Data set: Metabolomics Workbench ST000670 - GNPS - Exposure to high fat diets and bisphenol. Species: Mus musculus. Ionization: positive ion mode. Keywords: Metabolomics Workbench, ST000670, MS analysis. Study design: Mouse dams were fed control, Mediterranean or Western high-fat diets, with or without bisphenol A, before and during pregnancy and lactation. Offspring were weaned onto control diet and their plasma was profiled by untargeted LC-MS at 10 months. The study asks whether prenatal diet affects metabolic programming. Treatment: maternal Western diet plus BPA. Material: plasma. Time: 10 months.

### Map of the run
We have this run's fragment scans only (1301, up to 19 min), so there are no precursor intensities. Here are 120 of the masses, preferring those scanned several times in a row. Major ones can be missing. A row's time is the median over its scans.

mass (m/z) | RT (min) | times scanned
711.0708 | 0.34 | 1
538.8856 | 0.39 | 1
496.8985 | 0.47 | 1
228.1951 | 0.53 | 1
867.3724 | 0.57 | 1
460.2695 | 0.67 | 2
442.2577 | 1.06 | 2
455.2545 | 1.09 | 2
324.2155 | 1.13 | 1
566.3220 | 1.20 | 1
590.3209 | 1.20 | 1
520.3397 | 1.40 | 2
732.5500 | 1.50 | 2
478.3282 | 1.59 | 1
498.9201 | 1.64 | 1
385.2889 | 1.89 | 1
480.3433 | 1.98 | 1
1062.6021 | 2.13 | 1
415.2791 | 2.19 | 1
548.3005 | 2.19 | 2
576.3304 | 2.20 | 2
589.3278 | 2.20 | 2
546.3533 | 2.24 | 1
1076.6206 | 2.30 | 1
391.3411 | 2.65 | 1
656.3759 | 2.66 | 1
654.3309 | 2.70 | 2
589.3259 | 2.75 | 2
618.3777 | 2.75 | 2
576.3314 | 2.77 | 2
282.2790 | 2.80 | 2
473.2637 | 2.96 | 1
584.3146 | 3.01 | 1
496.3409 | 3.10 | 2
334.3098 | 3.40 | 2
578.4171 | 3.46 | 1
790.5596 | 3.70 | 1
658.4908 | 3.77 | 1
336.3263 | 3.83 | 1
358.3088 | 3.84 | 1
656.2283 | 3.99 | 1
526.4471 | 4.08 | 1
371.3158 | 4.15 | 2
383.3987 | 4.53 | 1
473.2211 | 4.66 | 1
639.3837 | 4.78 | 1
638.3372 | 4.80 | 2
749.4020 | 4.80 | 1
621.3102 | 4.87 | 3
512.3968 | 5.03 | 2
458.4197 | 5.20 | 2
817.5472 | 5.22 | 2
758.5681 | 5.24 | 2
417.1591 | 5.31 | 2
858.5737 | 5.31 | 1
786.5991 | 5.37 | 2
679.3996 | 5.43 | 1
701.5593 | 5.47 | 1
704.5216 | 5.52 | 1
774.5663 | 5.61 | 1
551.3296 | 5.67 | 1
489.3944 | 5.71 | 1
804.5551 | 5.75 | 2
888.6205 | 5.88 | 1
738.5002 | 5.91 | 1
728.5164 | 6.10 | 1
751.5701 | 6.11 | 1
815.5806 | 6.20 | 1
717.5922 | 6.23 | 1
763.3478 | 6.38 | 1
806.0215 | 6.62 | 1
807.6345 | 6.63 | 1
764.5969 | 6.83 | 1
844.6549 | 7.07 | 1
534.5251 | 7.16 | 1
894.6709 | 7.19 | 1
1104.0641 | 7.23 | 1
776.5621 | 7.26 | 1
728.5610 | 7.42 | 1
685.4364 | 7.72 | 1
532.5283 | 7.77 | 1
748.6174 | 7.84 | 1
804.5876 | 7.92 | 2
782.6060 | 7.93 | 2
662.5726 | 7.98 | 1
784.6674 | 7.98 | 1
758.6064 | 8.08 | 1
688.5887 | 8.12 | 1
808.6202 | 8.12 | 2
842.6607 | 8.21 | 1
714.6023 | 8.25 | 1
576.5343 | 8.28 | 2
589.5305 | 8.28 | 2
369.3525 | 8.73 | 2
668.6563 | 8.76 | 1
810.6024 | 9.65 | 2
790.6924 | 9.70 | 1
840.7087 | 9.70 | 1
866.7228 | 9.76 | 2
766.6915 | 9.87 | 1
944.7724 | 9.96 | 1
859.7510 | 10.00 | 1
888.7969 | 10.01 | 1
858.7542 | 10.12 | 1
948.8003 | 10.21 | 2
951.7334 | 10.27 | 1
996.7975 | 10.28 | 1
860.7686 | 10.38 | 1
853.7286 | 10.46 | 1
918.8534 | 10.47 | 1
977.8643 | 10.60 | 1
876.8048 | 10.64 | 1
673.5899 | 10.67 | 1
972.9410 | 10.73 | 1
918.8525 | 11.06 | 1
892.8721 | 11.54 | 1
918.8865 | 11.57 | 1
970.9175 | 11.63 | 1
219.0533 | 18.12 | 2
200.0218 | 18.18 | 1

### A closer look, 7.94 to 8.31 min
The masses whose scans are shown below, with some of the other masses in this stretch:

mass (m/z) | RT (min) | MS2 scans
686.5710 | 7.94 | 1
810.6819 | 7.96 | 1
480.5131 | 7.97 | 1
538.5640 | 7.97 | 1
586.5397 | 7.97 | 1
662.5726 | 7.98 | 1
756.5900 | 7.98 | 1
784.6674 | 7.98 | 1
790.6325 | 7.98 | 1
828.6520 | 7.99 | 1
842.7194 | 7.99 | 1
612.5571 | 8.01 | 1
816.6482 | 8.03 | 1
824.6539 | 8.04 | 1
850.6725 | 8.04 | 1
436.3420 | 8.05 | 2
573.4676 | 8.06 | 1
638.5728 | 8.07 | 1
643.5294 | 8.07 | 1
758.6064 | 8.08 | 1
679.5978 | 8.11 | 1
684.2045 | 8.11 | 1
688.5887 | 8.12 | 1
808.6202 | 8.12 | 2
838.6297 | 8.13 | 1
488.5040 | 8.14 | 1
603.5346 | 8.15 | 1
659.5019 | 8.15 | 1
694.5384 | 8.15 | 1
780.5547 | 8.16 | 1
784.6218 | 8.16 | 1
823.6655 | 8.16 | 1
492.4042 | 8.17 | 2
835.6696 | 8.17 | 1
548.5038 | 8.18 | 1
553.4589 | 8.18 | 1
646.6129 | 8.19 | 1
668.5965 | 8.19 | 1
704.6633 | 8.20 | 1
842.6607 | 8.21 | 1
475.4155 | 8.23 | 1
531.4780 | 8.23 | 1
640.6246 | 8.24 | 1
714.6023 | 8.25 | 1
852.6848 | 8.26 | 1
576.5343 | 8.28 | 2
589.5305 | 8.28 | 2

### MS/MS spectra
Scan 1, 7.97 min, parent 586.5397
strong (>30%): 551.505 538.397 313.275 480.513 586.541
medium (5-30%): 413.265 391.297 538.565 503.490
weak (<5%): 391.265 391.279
Ion formula C35H72NO5+; adduct and structure open. (p = 1.00). Class: Glycerolipids.
Annotated peaks:
- m/z 313.275 C19H37O3+
- m/z 480.513 C32H66NO+
- m/z 551.505 C35H67O4+
- m/z 586.541 C35H72NO5+ precursor

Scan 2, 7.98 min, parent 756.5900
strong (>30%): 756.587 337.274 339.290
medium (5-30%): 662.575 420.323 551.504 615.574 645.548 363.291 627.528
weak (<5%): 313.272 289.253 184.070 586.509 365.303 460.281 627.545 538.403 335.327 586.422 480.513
Ion formula C43H83NO7P+; adduct and structure open. (p = 0.96).
Annotated peaks:
- m/z 289.253 C20H33O+
- m/z 313.272 C19H37O3+
- m/z 337.274 C21H37O3+
- m/z 339.290 C21H39O3+
- m/z 363.291 C23H39O3+
- m/z 365.303 C23H41O3+
- m/z 420.323 C22H47NO4P+
- m/z 460.281 C23H43NO6P+
- m/z 480.513 C32H66NO+
- m/z 538.403 C31H57NO4P+
- m/z 551.504 C35H67O4+
- m/z 586.422 C32H61NO6P+
- m/z 615.574 C41H75O3+
- m/z 627.545 C38H76O4P+
- m/z 756.587 C43H83NO7P+ precursor

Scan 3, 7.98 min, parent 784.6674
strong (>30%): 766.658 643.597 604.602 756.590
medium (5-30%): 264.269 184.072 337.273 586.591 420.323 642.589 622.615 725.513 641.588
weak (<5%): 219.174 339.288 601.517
[M+H]+ of HexCer 40:1;O2, C46H89NO8. (p = 0.95).
Annotated peaks:
- m/z 219.174 C15H23O+
- m/z 264.269 C18H34N+
- m/z 337.273 C21H37O3+
- m/z 339.288 C21H39O3+
- m/z 586.591 C40H76NO+
- m/z 604.602 C40H78NO2+
- m/z 622.615 C40H80NO3+
- m/z 641.588 C43H77O3+
- m/z 766.658 C46H88NO7+

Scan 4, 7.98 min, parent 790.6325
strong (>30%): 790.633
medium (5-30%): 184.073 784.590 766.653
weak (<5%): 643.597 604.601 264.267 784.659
Fragments are those of a phosphatidylcholine. Mass fits PC 36:0, C44H88NO8P, as [M+H]+. Only the total of carbons and double bonds is known.
Annotated peaks:
- m/z 184.073 C5H15NO4P+
- m/z 264.267 C18H34N+
- m/z 604.601 C40H78NO2+
- m/z 790.633 C44H89NO8P+ precursor

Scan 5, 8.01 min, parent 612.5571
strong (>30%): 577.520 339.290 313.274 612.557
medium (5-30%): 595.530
Lipid: DG 16:0_18:1 (C37H70O5, [M+NH4]+).
Annotated peaks:
- m/z 313.274 C19H37O3+
- m/z 339.290 C21H39O3+
- m/z 577.520 C37H69O4+
- m/z 595.530 C37H71O5+
- m/z 612.557 C37H74NO5+ precursor

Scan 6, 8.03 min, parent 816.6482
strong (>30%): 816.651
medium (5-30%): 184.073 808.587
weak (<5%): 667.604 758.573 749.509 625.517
PC 38:1, C46H90NO8P, [M+H]+; phosphatidylcholine by its class-specific fragments.
Annotated peaks:
- m/z 184.073 C5H15NO4P+
- m/z 625.517 C34H74O7P+
- m/z 667.604 C45H79O3+
- m/z 758.573 C42H81NO8P+
- m/z 816.651 C46H91NO8P+ precursor

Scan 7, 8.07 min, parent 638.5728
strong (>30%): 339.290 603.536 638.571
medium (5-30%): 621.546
C39H76NO5+; most likely C39H72O5 as [M+NH4]+. No structure assigned. (p = 1.00). Class: Glycerolipids.
Annotated peaks:
- m/z 339.290 C21H39O3+
- m/z 603.536 C39H71O4+
- m/z 621.546 C39H73O5+
- m/z 638.571 C39H76NO5+ precursor

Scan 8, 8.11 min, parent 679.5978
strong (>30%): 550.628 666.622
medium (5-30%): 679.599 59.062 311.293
Likely inorganic or metal-containing ion. This scan alone may not settle the call. (p = 0.78)

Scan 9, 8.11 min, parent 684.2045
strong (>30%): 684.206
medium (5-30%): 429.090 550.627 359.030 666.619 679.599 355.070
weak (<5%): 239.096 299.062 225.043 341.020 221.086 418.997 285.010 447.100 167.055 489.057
Likely siloxane background ion. (p = 0.95)

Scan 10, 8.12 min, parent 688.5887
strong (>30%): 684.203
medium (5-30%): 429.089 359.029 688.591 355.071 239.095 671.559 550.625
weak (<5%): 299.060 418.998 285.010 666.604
Likely siloxane background ion. (p = 0.95)

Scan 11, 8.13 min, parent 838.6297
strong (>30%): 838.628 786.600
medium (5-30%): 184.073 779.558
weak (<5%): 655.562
Tentative composition C48H89NO8P+. (p = 0.55).
Annotated peaks:
- m/z 184.073 C5H15NO4P+
- m/z 779.558 C45H80O8P+
- m/z 786.600 C44H85NO8P+
- m/z 838.628 C48H89NO8P+ precursor

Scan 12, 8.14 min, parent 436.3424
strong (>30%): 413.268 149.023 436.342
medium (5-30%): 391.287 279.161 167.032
Ion formula C26H46NO4+; adduct and structure open. This scan alone may not settle the call. Much of the strong signal is not assigned to this ion.

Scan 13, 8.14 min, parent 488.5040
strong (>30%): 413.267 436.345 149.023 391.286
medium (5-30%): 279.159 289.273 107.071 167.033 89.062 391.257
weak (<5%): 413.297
Ion formula C30H66NO3+; adduct and structure open. This scan alone may not settle the call. Much of the strong signal is not assigned to this ion.

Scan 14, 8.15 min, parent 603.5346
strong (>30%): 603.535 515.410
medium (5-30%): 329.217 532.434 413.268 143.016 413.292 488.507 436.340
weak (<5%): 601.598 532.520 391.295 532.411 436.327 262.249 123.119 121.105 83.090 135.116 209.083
Tentative composition C39H71O4+. Much of the strong signal is not assigned to this ion.

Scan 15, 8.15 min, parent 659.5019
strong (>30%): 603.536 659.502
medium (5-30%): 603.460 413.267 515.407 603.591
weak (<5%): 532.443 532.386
Comes out with scan 7, and the two masses fit one molecule, C39H72O5, as [M+NH4]+ there and [M+K]+ here. That would make the ion C39H72KO5+.
Annotated peaks:
- m/z 413.267 C21H42KO5+
- m/z 603.536 C39H71O4+
- m/z 659.502 C39H72KO5+ precursor

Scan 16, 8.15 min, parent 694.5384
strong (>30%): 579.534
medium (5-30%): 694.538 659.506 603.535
Tentative composition C37H77NO8P+.

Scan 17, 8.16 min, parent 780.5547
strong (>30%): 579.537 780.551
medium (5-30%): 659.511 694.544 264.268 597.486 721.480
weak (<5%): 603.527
Tentative composition C42H80NNaO8P+. This scan alone may not settle the call. (p = 0.72).
Annotated peaks:
- m/z 579.537 C37H71O4+
- m/z 659.511 C39H73NaO4P+
- m/z 721.480 C39H71NaO8P+
- m/z 780.551 C42H80NNaO8P+ precursor

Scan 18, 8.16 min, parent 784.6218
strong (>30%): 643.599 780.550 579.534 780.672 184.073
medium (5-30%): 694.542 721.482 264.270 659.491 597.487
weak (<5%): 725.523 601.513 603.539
Tentative composition C45H87NO7P+. This scan alone may not settle the call. (p = 0.71).
Annotated peaks:
- m/z 184.073 C5H15NO4P+
- m/z 264.270 C18H34N+
- m/z 579.534 C37H71O4+
- m/z 597.487 C32H70O7P+
- m/z 694.542 C45H75O3P+•

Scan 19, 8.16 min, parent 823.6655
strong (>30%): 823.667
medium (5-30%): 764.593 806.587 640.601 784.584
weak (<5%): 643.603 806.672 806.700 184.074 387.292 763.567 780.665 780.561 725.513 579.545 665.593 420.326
C46H93N2NaO6P+; most likely C46H93N2O6P as [M+Na]+. No structure assigned. This scan alone may not settle the call. (p = 0.86).
Annotated peaks:
- m/z 764.593 C43H84NNaO6P+
- m/z 780.665 C45H92NNaO5P+
- m/z 823.667 C46H93N2NaO6P+ precursor

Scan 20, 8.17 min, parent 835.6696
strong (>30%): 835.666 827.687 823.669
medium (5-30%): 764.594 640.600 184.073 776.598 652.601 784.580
Tentative composition C47H93N2NaO6P+. This scan alone may not settle the call. (p = 0.80).
Annotated peaks:
- m/z 764.594 C43H84NNaO6P+
- m/z 776.598 C44H84NNaO6P+
- m/z 835.666 C47H93N2NaO6P+ precursor

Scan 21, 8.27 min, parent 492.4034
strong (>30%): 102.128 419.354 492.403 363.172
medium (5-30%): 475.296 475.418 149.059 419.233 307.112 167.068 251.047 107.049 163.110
Tentative composition C30H54NO4+. This scan alone may not settle the call. (p = 0.69).
Annotated peaks:
- m/z 102.128 C6H16N+
- m/z 107.049 C7H7O+
- m/z 149.059 C9H9O2+
- m/z 419.354 C27H47O3+
- m/z 492.403 C30H54NO4+ precursor

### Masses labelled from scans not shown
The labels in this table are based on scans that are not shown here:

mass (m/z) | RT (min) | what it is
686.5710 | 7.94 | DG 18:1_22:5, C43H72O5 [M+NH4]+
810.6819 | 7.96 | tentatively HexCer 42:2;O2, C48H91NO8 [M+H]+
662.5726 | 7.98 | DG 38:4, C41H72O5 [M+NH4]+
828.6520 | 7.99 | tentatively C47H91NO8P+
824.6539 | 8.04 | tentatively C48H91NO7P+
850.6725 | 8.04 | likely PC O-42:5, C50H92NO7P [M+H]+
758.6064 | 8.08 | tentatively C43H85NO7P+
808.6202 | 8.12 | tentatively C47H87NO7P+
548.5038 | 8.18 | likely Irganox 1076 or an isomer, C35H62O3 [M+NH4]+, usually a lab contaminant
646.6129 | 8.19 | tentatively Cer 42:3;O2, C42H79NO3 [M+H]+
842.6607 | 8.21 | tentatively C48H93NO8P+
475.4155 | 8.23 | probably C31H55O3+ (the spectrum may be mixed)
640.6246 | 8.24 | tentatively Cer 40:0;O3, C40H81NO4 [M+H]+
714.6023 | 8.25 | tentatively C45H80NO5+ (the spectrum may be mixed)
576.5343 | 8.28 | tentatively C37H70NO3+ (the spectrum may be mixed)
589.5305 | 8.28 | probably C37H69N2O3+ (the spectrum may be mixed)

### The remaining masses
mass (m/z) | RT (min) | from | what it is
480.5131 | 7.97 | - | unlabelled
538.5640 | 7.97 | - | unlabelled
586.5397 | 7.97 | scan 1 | C35H72NO5+
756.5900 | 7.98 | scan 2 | C43H83NO7P+
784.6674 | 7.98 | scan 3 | HexCer 40:1;O2, C46H89NO8 [M+H]+
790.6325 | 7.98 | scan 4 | PC 36:0, C44H88NO8P [M+H]+
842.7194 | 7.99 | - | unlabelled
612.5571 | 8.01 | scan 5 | DG 16:0_18:1, C37H70O5 [M+NH4]+
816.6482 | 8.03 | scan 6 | PC 38:1, C46H90NO8P [M+H]+
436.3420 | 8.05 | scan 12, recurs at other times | probably C26H46NO4+ (the spectrum may be mixed) (perhaps background, or a peak's tail)
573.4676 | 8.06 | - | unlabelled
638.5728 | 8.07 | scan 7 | probably C39H72O5 [M+NH4]+
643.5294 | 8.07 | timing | probably [M+Na]+ of the molecule that gives 638.5728 (C39H72O5)
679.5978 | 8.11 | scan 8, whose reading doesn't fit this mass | unlabelled
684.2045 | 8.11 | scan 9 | probably a siloxane background ion
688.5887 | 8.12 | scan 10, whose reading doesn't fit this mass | unlabelled
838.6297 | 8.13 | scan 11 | tentatively C48H89NO8P+
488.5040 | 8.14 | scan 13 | probably C30H66NO3+ (the spectrum may be mixed)
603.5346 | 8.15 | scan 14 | tentatively C39H71O4+ (the spectrum may be mixed)
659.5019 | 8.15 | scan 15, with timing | probably [M+K]+ of the molecule that gives 638.5728 (C39H72O5)
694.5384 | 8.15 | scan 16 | tentatively C37H77NO8P+
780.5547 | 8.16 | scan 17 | tentatively C42H80NNaO8P+
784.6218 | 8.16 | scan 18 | tentatively C45H87NO7P+
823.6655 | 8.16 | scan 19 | probably C46H93N2O6P [M+Na]+
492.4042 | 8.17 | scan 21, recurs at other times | tentatively C30H54NO4+ (perhaps background, or a peak's tail)
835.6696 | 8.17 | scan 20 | tentatively C47H93N2NaO6P+
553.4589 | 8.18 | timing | probably [M+Na]+ of the molecule that gives 548.5038 (likely Irganox 1076 or an isomer), usually a lab contaminant
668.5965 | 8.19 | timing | probably [M+Na]+ of the molecule that gives 646.6129 (tentatively Cer 42:3;O2)
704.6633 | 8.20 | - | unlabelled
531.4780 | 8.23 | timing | probably [M+H]+ of the molecule that gives 548.5038 (likely Irganox 1076 or an isomer), usually a lab contaminant
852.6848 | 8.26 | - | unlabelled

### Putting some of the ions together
- At 8.07 min, 3 masses probably come from one molecule, C39H72O5: 638.5728 [M+NH4]+, 643.5294 [M+Na]+ and 659.5019 [M+K]+.
- At 8.18 min, 3 masses probably come from one molecule, likely Irganox 1076 or an isomer (C35H62O3), usually a lab contaminant: 548.5038 [M+NH4]+, 531.4780 [M+H]+ and 553.4589 [M+Na]+.
- At 8.19 min, 2 masses probably come from one molecule, tentatively Cer 42:3;O2 (C42H79NO3): 646.6129 [M+H]+ and 668.5965 [M+Na]+.